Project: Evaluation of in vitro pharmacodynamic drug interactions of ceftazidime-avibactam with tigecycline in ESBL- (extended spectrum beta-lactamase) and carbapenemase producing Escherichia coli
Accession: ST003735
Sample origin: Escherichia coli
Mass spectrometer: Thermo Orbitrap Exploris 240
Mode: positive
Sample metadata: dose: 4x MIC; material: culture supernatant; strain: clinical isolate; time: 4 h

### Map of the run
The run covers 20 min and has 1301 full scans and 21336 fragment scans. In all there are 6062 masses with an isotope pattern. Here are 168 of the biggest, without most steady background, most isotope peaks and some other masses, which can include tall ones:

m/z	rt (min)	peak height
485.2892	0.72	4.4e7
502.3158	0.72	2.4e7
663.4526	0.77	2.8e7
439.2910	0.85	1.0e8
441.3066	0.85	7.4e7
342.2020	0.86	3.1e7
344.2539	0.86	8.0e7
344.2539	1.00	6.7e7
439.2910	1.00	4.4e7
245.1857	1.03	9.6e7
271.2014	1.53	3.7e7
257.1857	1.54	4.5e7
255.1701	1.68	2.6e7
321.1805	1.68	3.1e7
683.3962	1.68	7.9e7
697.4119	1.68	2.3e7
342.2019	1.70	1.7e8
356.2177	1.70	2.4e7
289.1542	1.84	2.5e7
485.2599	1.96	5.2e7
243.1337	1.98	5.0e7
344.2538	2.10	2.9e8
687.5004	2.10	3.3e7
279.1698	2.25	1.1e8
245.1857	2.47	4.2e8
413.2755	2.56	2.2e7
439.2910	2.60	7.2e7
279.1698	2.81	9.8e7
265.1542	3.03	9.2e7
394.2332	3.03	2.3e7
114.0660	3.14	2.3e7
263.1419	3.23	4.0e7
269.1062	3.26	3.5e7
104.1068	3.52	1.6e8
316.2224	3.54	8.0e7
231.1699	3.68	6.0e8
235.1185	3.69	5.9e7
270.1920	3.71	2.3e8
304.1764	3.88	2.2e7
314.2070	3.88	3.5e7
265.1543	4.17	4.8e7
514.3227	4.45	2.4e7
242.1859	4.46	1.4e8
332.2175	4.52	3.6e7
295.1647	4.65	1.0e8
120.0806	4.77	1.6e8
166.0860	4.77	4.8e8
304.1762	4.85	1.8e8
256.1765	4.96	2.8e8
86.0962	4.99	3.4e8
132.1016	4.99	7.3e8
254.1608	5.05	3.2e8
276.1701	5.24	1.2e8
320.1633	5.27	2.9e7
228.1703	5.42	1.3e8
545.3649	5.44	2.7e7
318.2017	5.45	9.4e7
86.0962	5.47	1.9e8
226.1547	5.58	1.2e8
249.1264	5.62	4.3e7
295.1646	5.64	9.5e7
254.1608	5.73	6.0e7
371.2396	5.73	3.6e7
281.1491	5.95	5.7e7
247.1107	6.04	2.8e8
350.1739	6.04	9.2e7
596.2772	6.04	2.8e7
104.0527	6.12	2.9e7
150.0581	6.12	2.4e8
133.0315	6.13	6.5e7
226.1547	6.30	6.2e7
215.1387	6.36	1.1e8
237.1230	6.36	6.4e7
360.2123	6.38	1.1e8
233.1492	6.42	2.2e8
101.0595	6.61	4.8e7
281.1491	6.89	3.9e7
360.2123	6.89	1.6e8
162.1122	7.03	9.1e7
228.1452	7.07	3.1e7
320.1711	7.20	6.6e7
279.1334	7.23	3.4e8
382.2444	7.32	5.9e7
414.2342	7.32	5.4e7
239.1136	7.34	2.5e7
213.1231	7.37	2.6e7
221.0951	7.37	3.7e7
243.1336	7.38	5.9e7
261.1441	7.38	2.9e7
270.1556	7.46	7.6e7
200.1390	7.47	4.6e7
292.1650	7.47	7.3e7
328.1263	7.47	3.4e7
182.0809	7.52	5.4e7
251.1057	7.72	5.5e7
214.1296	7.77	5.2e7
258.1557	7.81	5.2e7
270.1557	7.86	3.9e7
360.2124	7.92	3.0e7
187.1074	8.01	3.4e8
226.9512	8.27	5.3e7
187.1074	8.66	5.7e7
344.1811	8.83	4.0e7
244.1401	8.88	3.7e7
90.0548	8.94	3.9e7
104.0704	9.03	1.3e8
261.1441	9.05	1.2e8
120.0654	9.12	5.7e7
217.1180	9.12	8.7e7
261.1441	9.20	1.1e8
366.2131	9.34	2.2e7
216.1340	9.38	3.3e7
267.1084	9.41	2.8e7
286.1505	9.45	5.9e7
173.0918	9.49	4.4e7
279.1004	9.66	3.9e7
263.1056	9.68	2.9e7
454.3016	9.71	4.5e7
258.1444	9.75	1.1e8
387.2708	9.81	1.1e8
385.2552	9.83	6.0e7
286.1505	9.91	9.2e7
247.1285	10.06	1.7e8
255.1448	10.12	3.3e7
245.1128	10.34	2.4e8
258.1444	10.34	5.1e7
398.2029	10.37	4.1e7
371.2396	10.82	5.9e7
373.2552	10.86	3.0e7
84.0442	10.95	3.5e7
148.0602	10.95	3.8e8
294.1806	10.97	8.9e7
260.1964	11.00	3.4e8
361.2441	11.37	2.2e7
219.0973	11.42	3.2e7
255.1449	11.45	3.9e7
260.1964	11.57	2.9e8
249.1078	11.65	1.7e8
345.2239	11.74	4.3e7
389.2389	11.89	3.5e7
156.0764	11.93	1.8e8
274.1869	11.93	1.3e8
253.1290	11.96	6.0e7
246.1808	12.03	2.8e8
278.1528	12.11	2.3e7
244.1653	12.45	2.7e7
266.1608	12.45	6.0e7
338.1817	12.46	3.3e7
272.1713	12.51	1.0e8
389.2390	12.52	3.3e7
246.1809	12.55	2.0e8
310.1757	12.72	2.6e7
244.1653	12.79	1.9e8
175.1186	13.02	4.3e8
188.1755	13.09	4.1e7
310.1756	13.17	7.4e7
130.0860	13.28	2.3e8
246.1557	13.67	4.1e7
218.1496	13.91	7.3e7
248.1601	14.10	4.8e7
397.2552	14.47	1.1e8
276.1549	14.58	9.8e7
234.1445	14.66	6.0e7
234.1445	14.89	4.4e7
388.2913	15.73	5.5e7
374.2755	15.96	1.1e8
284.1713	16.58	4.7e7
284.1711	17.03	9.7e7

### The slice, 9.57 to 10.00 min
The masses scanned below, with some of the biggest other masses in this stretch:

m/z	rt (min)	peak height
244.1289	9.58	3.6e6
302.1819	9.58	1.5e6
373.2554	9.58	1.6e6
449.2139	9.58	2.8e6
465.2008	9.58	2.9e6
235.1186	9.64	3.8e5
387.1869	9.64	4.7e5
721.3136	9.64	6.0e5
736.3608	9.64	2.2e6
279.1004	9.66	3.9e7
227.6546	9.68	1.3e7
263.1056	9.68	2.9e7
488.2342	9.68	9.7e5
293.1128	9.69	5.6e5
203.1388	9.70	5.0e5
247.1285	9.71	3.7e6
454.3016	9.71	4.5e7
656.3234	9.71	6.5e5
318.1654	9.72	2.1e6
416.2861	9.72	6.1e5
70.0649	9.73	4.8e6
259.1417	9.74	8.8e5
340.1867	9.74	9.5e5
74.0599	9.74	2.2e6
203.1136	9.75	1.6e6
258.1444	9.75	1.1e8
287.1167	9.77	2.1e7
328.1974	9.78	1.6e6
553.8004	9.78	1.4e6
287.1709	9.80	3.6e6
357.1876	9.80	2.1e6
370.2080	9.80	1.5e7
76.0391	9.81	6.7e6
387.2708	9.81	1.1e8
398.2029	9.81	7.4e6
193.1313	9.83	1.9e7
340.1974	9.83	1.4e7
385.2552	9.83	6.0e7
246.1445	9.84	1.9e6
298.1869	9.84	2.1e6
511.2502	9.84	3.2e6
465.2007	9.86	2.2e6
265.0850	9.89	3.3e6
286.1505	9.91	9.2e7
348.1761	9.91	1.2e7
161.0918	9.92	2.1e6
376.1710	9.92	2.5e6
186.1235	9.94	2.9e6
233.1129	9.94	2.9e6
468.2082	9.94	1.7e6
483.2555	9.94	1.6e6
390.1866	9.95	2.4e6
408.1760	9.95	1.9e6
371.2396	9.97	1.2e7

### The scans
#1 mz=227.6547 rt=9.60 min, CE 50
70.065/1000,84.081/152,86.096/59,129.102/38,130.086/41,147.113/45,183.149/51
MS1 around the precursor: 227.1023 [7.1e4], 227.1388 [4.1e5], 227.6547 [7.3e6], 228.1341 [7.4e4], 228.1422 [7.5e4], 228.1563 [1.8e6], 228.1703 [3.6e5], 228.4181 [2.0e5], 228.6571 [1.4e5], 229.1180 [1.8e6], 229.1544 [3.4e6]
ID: Reads as multiply charged ion. This ion alone may not settle the call.

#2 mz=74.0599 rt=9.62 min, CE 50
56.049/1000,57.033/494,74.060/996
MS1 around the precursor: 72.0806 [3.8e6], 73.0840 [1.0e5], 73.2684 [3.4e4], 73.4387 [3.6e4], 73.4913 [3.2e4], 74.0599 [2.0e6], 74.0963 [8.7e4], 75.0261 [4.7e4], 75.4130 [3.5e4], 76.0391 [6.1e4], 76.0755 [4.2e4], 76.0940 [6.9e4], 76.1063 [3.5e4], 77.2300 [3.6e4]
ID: Ion C3H8NO+, likely [M+H]+ of C3H7NO; structure open.
Ranked candidates for C3H7NO [M+H]+:
Aminoacetone, CC(=O)CN 39%
Propanamide, CCC(N)=O 9%
2-aminoprop-2-en-1-ol, C=C(N)CO 3%
other 49%
Peak formulas, by exact mass:
74.060: precursor
57.033: C3H5O+ (loss of NH3)
56.049: C3H6N+ (loss of H2O)

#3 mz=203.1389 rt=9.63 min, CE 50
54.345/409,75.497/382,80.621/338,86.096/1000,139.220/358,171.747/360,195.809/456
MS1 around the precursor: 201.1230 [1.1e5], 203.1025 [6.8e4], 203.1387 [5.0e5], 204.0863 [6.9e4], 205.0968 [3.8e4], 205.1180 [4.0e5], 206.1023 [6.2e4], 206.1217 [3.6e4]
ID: Composition C9H19N2O3+; not identified further. A better scan would help confirm this. Much of the strong signal is not assigned to this ion.

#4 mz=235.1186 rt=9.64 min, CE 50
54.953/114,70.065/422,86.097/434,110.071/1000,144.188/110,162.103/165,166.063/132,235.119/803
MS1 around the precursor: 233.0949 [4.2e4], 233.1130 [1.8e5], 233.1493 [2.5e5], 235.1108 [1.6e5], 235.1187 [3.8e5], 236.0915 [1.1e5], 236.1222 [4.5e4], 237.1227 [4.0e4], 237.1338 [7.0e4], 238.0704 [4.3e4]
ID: Likely Cyclo(his-pro), O=C1C(Cc2cnc[nH]2)N=C(O)C2CCCN12 or a close isomer (C11H14N4O2, [M+H]+).
Ranked candidates for C11H14N4O2 [M+H]+:
Cyclo(his-pro), O=C1C(Cc2cnc[nH]2)N=C(O)C2CCCN12 44%
other 56%
Peak formulas, by exact mass:
235.119: precursor
162.103: C9H12N3+ (loss of C2H3NO2)
110.071: C5H8N3+
86.097: C5H12N+
70.065: C4H8N+

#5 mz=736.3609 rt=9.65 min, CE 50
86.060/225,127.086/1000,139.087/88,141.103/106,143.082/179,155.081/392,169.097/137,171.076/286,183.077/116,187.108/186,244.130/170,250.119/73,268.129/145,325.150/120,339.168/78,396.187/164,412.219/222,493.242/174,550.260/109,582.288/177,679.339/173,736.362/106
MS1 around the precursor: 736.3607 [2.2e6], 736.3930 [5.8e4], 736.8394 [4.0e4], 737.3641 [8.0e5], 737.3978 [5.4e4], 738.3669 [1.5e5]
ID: Ion C32H50N9O11+, likely [M+H]+ of C32H49N9O11; structure open.
Ranked candidates for C32H49N9O11 [M+H]+:
CC(NC(=O)C1CCCN1C(=O)CNC(=O)C(C)NC(=O)C1CCCN1C(=O)CNC(=O)C1CC(O)CN1C(=O)C1CCCN1C(=O)CN)C(=O)O (in silico) 16%
other 84%
Peak formulas, by exact mass:
736.362: precursor
679.339: C30H47N8O10+ (loss of C2H3NO)
582.288: C25H40N7O9+
550.260: C24H36N7O8+
339.168: C16H19N8O+
325.150: C14H21N4O5+
250.119: C12H16N3O3+
187.108: C8H15N2O3+
183.077: C8H11N2O3+
171.076: C7H11N2O3+
169.097: C8H13N2O2+
155.081: C7H11N2O2+
143.082: C6H11N2O2+
141.103: C7H13N2O+
139.087: C7H11N2O+
127.086: C6H11N2O+
86.060: C4H8NO+

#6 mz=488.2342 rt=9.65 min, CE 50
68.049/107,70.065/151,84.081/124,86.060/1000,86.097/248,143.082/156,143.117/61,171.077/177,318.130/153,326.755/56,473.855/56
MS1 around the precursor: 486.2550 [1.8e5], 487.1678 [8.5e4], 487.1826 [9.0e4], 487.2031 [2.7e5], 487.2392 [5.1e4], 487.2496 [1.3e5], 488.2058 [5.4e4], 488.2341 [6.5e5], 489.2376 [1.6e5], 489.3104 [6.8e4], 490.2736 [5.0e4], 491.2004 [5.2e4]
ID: Tentatively CC(C)CC(NC(=O)CN)C(=O)N1CC(O)CC1C(=O)NCC(=O)NC(CCC(=O)O)C(=O)O or a related isomer (C20H33N5O9, [M+H]+).
Ranked candidates for C20H33N5O9 [M+H]+:
CC(C)CC(NC(=O)CN)C(=O)N1CC(O)CC1C(=O)NCC(=O)NC(CCC(=O)O)C(=O)O 24%
other 76%
Peak formulas, by exact mass:
318.130: C12H20N3O7+
171.077: C7H11N2O3+
143.117: C7H15N2O+
143.082: C6H11N2O2+
86.097: C5H12N+
86.060: C4H8NO+
84.081: C5H10N+
70.065: C4H8N+
68.049: C4H6N+

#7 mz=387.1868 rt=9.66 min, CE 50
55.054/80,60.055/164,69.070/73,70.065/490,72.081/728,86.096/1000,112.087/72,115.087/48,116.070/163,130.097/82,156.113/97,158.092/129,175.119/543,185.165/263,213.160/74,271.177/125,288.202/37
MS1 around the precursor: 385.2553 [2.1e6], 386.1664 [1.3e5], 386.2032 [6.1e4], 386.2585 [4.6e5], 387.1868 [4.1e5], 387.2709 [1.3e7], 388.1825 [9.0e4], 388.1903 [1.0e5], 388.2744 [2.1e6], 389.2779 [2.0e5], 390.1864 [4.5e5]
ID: Ranked ion formulas (unconfirmed): C16H27N4O7+, score 0.70. The first would be C16H26N4O7 as [M+H]+. If C16H27N4O7+: assigned product ions: 271.177 C12H23N4O3+, 213.160 C11H21N2O2+, 185.165 C10H21N2O+, 175.119 C6H15N4O2+, 158.092 C6H12N3O2+, 156.113 C7H14N3O+, 130.097 C5H12N3O+, 116.070 C5H10NO2+, 115.087 C5H11N2O+, 112.087 C5H10N3+, 86.096 C5H12N+, 72.081 C4H10N+, 70.065 C4H8N+, 69.070 C5H9+, 55.054 C4H7+. The spectrum may be mixed.

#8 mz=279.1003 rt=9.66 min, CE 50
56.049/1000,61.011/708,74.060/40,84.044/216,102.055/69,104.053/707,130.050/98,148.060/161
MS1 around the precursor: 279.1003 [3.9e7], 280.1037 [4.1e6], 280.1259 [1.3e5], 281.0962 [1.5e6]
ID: Tentatively Met-Glu, CSCCC(N)C(=O)NC(CCC(=O)O)C(=O)O or a related isomer (C10H18N2O5S, [M+H]+).
Peak formulas, by exact mass:
148.060: C5H10NO4+
130.050: C5H8NO3+
104.053: C4H10NS+
102.055: C4H8NO2+
84.044: C4H6NO+
74.060: C3H8NO+
61.011: C2H5S+
56.049: C3H6N+

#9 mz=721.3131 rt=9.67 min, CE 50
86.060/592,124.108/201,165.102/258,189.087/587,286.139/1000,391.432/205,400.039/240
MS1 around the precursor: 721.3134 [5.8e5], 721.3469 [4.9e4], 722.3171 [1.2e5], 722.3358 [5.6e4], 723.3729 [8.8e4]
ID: Fragments with one fitting formula: 165.102 C9H13N2O+, 86.060 C4H8NO+.

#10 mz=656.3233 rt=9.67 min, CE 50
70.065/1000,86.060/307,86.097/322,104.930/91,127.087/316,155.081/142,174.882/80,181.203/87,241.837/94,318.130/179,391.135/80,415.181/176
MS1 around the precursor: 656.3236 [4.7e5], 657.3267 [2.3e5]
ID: Ion C28H46N7O11+, likely [M+H]+ of C28H45N7O11; structure open.
Peak formulas, by exact mass:
415.181: C17H27N4O8+
391.135: C16H19N6O6+
155.081: C7H11N2O2+
127.087: C6H11N2O+
86.097: C5H12N+
86.060: C4H8NO+
70.065: C4H8N+

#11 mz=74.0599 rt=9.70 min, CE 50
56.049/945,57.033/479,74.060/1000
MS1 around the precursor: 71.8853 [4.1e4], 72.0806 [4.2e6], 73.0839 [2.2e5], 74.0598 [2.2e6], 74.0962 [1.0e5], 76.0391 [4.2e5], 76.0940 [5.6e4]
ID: Ion C3H8NO+, likely [M+H]+ of C3H7NO; structure open.
Ranked candidates for C3H7NO [M+H]+:
Aminoacetone, CC(=O)CN 33%
Propanamide, CCC(N)=O 4%
other 63%
Peak formulas, by exact mass:
74.060: precursor
57.033: C3H5O+ (loss of NH3)
56.049: C3H6N+ (loss of H2O)

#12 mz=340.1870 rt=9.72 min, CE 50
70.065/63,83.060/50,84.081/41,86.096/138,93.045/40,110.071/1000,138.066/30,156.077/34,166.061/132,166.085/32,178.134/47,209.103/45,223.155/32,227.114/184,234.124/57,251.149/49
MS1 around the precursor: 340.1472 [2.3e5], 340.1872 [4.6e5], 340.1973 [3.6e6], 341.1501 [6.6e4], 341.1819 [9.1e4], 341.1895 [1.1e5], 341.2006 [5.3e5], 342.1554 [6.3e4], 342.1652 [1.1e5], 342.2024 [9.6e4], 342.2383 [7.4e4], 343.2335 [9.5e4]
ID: Fragments with one fitting formula: 110.071 C5H8N3+, 86.096 C5H12N+, 70.065 C4H8N+. The spectrum may be mixed.

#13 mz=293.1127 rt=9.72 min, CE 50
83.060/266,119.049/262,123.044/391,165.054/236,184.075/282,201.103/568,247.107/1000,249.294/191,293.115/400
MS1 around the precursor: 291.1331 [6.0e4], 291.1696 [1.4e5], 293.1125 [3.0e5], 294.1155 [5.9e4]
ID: Ion C14H17N2O5+, likely [M+H]+ of C14H16N2O5; structure open. Likely class: Carboxylic acids and derivatives.
Peak formulas, by exact mass:
293.115: precursor
247.107: C13H15N2O3+ (loss of CH2O2)
201.103: C12H13N2O+ (loss of C2H4O4)
184.075: C12H10NO+
165.054: C9H9O3+
123.044: C7H7O2+
119.049: C8H7O+
83.060: C4H7N2+

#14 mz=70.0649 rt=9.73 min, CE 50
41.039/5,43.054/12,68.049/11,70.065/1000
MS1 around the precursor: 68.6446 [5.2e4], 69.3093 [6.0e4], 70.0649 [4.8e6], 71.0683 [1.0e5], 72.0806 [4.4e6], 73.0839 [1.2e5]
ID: Composition C4H8N+; not identified further.
Peak formulas, by exact mass:
70.065: precursor
43.054: C3H7+ (loss of HCN)
41.039: C3H5+ (loss of CH3N)

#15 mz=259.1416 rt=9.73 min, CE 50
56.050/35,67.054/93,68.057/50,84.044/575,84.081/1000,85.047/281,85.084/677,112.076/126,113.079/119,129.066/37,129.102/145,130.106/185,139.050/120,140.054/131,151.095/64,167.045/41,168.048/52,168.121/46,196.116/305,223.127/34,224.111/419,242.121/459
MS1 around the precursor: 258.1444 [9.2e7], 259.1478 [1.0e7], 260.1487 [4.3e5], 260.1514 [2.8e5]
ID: Fragments with one fitting formula: 139.050 C6H7N2O2+, 129.102 C6H13N2O+, 112.076 C6H10NO+, 84.081 C5H10N+, 84.044 C4H6NO+, 67.054 C5H7+. The spectrum may be mixed.

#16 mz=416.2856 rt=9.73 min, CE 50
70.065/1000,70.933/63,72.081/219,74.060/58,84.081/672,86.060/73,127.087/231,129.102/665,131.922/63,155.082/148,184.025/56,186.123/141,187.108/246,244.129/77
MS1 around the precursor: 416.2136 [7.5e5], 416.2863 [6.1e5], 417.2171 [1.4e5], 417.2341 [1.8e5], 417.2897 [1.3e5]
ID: Ion formula probably C19H38N5O5+. The spectrum may be mixed.
Peak formulas, by exact mass:
244.129: C10H18N3O4+
187.108: C8H15N2O3+
186.123: C8H16N3O2+
155.082: C7H11N2O2+
129.102: C6H13N2O+
127.087: C6H11N2O+
86.060: C4H8NO+
84.081: C5H10N+
74.060: C3H8NO+
72.081: C4H10N+
70.065: C4H8N+

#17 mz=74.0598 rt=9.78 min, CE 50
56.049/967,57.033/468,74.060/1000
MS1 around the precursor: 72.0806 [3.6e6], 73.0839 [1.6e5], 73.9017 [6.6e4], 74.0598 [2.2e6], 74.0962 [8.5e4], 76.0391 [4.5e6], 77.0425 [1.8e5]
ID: Ion C3H8NO+, likely [M+H]+ of C3H7NO; structure open.
Ranked candidates for C3H7NO [M+H]+:
Aminoacetone, CC(=O)CN 39%
Propanamide, CCC(N)=O 9%
2-aminoprop-2-en-1-ol, C=C(N)CO 3%
other 49%
Peak formulas, by exact mass:
74.060: precursor
57.033: C3H5O+ (loss of NH3)
56.049: C3H6N+ (loss of H2O)

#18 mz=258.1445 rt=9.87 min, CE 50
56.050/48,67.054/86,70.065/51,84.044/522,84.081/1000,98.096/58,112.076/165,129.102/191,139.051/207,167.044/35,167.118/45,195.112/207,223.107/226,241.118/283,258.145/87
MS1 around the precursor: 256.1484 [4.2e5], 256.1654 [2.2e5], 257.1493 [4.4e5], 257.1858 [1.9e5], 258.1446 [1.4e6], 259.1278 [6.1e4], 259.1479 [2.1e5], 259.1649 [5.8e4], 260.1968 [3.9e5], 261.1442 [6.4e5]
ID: Composition C11H20N3O4+; not identified further.
Peak formulas, by exact mass:
258.145: precursor
241.118: C11H17N2O4+ (loss of NH3)
223.107: C11H15N2O3+ (loss of H2O + NH3)
195.112: C10H15N2O2+ (loss of CH5NO2)
167.118: C9H15N2O+ (loss of C2H5NO3)
139.051: C6H7N2O2+
129.102: C6H13N2O+
112.076: C6H10NO+
98.096: C6H12N+
84.081: C5H10N+
84.044: C4H6NO+
70.065: C4H8N+
67.054: C5H7+
56.050: C3H6N+

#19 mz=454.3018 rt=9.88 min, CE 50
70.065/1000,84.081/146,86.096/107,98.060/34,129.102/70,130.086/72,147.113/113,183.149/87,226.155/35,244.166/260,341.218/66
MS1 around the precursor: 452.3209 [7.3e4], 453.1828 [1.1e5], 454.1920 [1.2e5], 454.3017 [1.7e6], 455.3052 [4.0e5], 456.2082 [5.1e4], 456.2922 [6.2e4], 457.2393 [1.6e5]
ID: Ion C22H40N5O5+, likely [M+H]+ of C22H39N5O5; structure open. Likely class: Polypeptides.
Ranked candidates for C22H39N5O5 [M+H]+:
CCC(C)C(N)C(=O)N1CCCC1C(=O)N1CCCC1C(=O)NC(CCCCN)C(=O)O (in silico) 20%
other 80%
Peak formulas, by exact mass:
341.218: C16H29N4O4+
244.166: C11H22N3O3+
183.149: C10H19N2O+
147.113: C6H15N2O2+
130.086: C6H12NO2+
129.102: C6H13N2O+
86.096: C5H12N+
84.081: C5H10N+
70.065: C4H8N+

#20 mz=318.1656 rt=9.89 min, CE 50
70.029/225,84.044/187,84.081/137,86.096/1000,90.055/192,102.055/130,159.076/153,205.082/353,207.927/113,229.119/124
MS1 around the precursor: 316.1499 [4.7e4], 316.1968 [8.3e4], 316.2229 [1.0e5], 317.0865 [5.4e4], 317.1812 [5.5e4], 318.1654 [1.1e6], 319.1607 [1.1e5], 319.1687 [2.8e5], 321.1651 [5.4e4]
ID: Ion C13H24N3O6+, likely [M+H]+ of C13H23N3O6; structure open.
Ranked candidates for C13H23N3O6 [M+H]+:
Leu-Asp-Ala, CC(C)CC(N)C(=O)NC(CC(=O)O)C(=O)NC(C)C(=O)O 13%
Ile-Asp-Ala, CCC(C)C(N)C(=O)NC(CC(=O)O)C(=O)NC(C)C(=O)O 8%
other 79%
Peak formulas, by exact mass:
205.082: C7H13N2O5+
159.076: C6H11N2O3+
102.055: C4H8NO2+
90.055: C3H8NO2+
86.096: C5H12N+
84.081: C5H10N+
84.044: C4H6NO+
70.029: C3H4NO+

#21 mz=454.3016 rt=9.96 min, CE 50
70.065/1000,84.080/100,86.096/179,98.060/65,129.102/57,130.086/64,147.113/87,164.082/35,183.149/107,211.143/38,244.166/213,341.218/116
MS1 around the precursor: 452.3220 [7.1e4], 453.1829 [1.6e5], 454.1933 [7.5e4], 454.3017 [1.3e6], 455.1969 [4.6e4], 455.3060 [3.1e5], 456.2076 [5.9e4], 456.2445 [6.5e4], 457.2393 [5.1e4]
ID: Ion C22H40N5O5+, likely [M+H]+ of C22H39N5O5; structure open. Likely class: Polypeptides.
Ranked candidates for C22H39N5O5 [M+H]+:
CCC(C)C(N)C(=O)N1CCCC1C(=O)N1CCCC1C(=O)NC(CCCCN)C(=O)O (in silico) 20%
other 80%
Peak formulas, by exact mass:
341.218: C16H29N4O4+
244.166: C11H22N3O3+
183.149: C10H19N2O+
147.113: C6H15N2O2+
130.086: C6H12NO2+
129.102: C6H13N2O+
98.060: C5H8NO+
86.096: C5H12N+
84.080: C5H10N+
70.065: C4H8N+

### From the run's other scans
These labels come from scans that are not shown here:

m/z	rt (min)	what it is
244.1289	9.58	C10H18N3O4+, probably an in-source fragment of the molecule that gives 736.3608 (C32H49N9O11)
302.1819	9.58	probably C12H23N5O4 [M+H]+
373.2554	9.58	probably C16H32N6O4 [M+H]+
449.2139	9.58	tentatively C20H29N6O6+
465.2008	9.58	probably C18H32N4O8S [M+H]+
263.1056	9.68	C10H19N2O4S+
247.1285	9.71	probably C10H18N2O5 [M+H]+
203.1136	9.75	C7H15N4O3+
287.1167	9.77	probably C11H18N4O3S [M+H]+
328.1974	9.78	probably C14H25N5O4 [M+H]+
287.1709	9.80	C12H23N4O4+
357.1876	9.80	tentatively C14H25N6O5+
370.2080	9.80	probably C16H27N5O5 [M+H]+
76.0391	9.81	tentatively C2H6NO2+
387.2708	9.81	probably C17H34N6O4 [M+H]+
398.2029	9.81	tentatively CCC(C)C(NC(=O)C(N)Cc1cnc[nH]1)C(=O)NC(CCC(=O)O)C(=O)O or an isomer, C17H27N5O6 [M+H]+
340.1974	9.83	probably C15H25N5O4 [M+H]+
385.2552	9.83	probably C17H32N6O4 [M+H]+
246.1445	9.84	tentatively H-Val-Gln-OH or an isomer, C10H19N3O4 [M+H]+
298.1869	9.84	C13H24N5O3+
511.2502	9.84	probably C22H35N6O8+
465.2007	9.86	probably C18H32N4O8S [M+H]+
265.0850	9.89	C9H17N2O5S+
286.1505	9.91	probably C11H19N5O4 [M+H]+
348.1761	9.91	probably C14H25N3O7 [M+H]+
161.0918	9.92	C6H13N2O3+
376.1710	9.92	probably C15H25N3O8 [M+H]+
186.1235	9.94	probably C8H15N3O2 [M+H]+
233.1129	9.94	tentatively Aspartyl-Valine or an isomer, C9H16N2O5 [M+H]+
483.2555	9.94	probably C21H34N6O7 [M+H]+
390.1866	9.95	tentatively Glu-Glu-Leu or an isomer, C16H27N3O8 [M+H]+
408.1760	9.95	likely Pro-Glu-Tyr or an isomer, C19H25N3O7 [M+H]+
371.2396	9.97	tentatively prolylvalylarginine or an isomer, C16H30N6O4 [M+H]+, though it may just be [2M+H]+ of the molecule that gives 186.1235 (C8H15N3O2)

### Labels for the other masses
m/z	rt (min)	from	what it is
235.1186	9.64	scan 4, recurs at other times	likely Cyclo(his-pro) or an isomer, C11H14N4O2 [M+H]+ (perhaps background, or a peak's tail)
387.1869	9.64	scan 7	not assigned
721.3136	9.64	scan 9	not assigned
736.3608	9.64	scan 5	probably C32H49N9O11 [M+H]+
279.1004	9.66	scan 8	tentatively Met-Glu or an isomer, C10H18N2O5S [M+H]+
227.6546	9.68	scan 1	probably a multiply charged ion
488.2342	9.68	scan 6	tentatively CC(C)CC(NC(=O)CN)C(=O)N1CC(O)CC1C(=O)NCC(=O)NC(CCC(=O)O)C(=O)O or an isomer, C20H33N5O9 [M+H]+
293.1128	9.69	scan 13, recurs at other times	probably C14H16N2O5 [M+H]+ (perhaps background, or a peak's tail)
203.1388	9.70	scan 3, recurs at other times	probably C9H19N2O3+ (the spectrum may be mixed) (perhaps background, or a peak's tail)
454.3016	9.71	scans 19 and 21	probably C22H39N5O5 [M+H]+
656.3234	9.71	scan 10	probably C28H45N7O11 [M+H]+
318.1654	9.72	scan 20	probably C13H23N3O6 [M+H]+
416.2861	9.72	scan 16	tentatively C19H38N5O5+ (the spectrum may be mixed)
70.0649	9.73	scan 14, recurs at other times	C4H8N+ (perhaps background, or a peak's tail)
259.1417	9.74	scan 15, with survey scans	probably an isotope peak of 258.1444
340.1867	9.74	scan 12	not assigned
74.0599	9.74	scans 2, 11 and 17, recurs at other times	probably C3H7NO [M+H]+ (perhaps background, or a peak's tail)
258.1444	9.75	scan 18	C11H20N3O4+
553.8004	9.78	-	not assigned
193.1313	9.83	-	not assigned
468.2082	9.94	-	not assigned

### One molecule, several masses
- At 9.64 min, 2 masses probably come from one molecule, C32H49N9O11: 736.3608 [M+H]+ and 244.1289 fragment.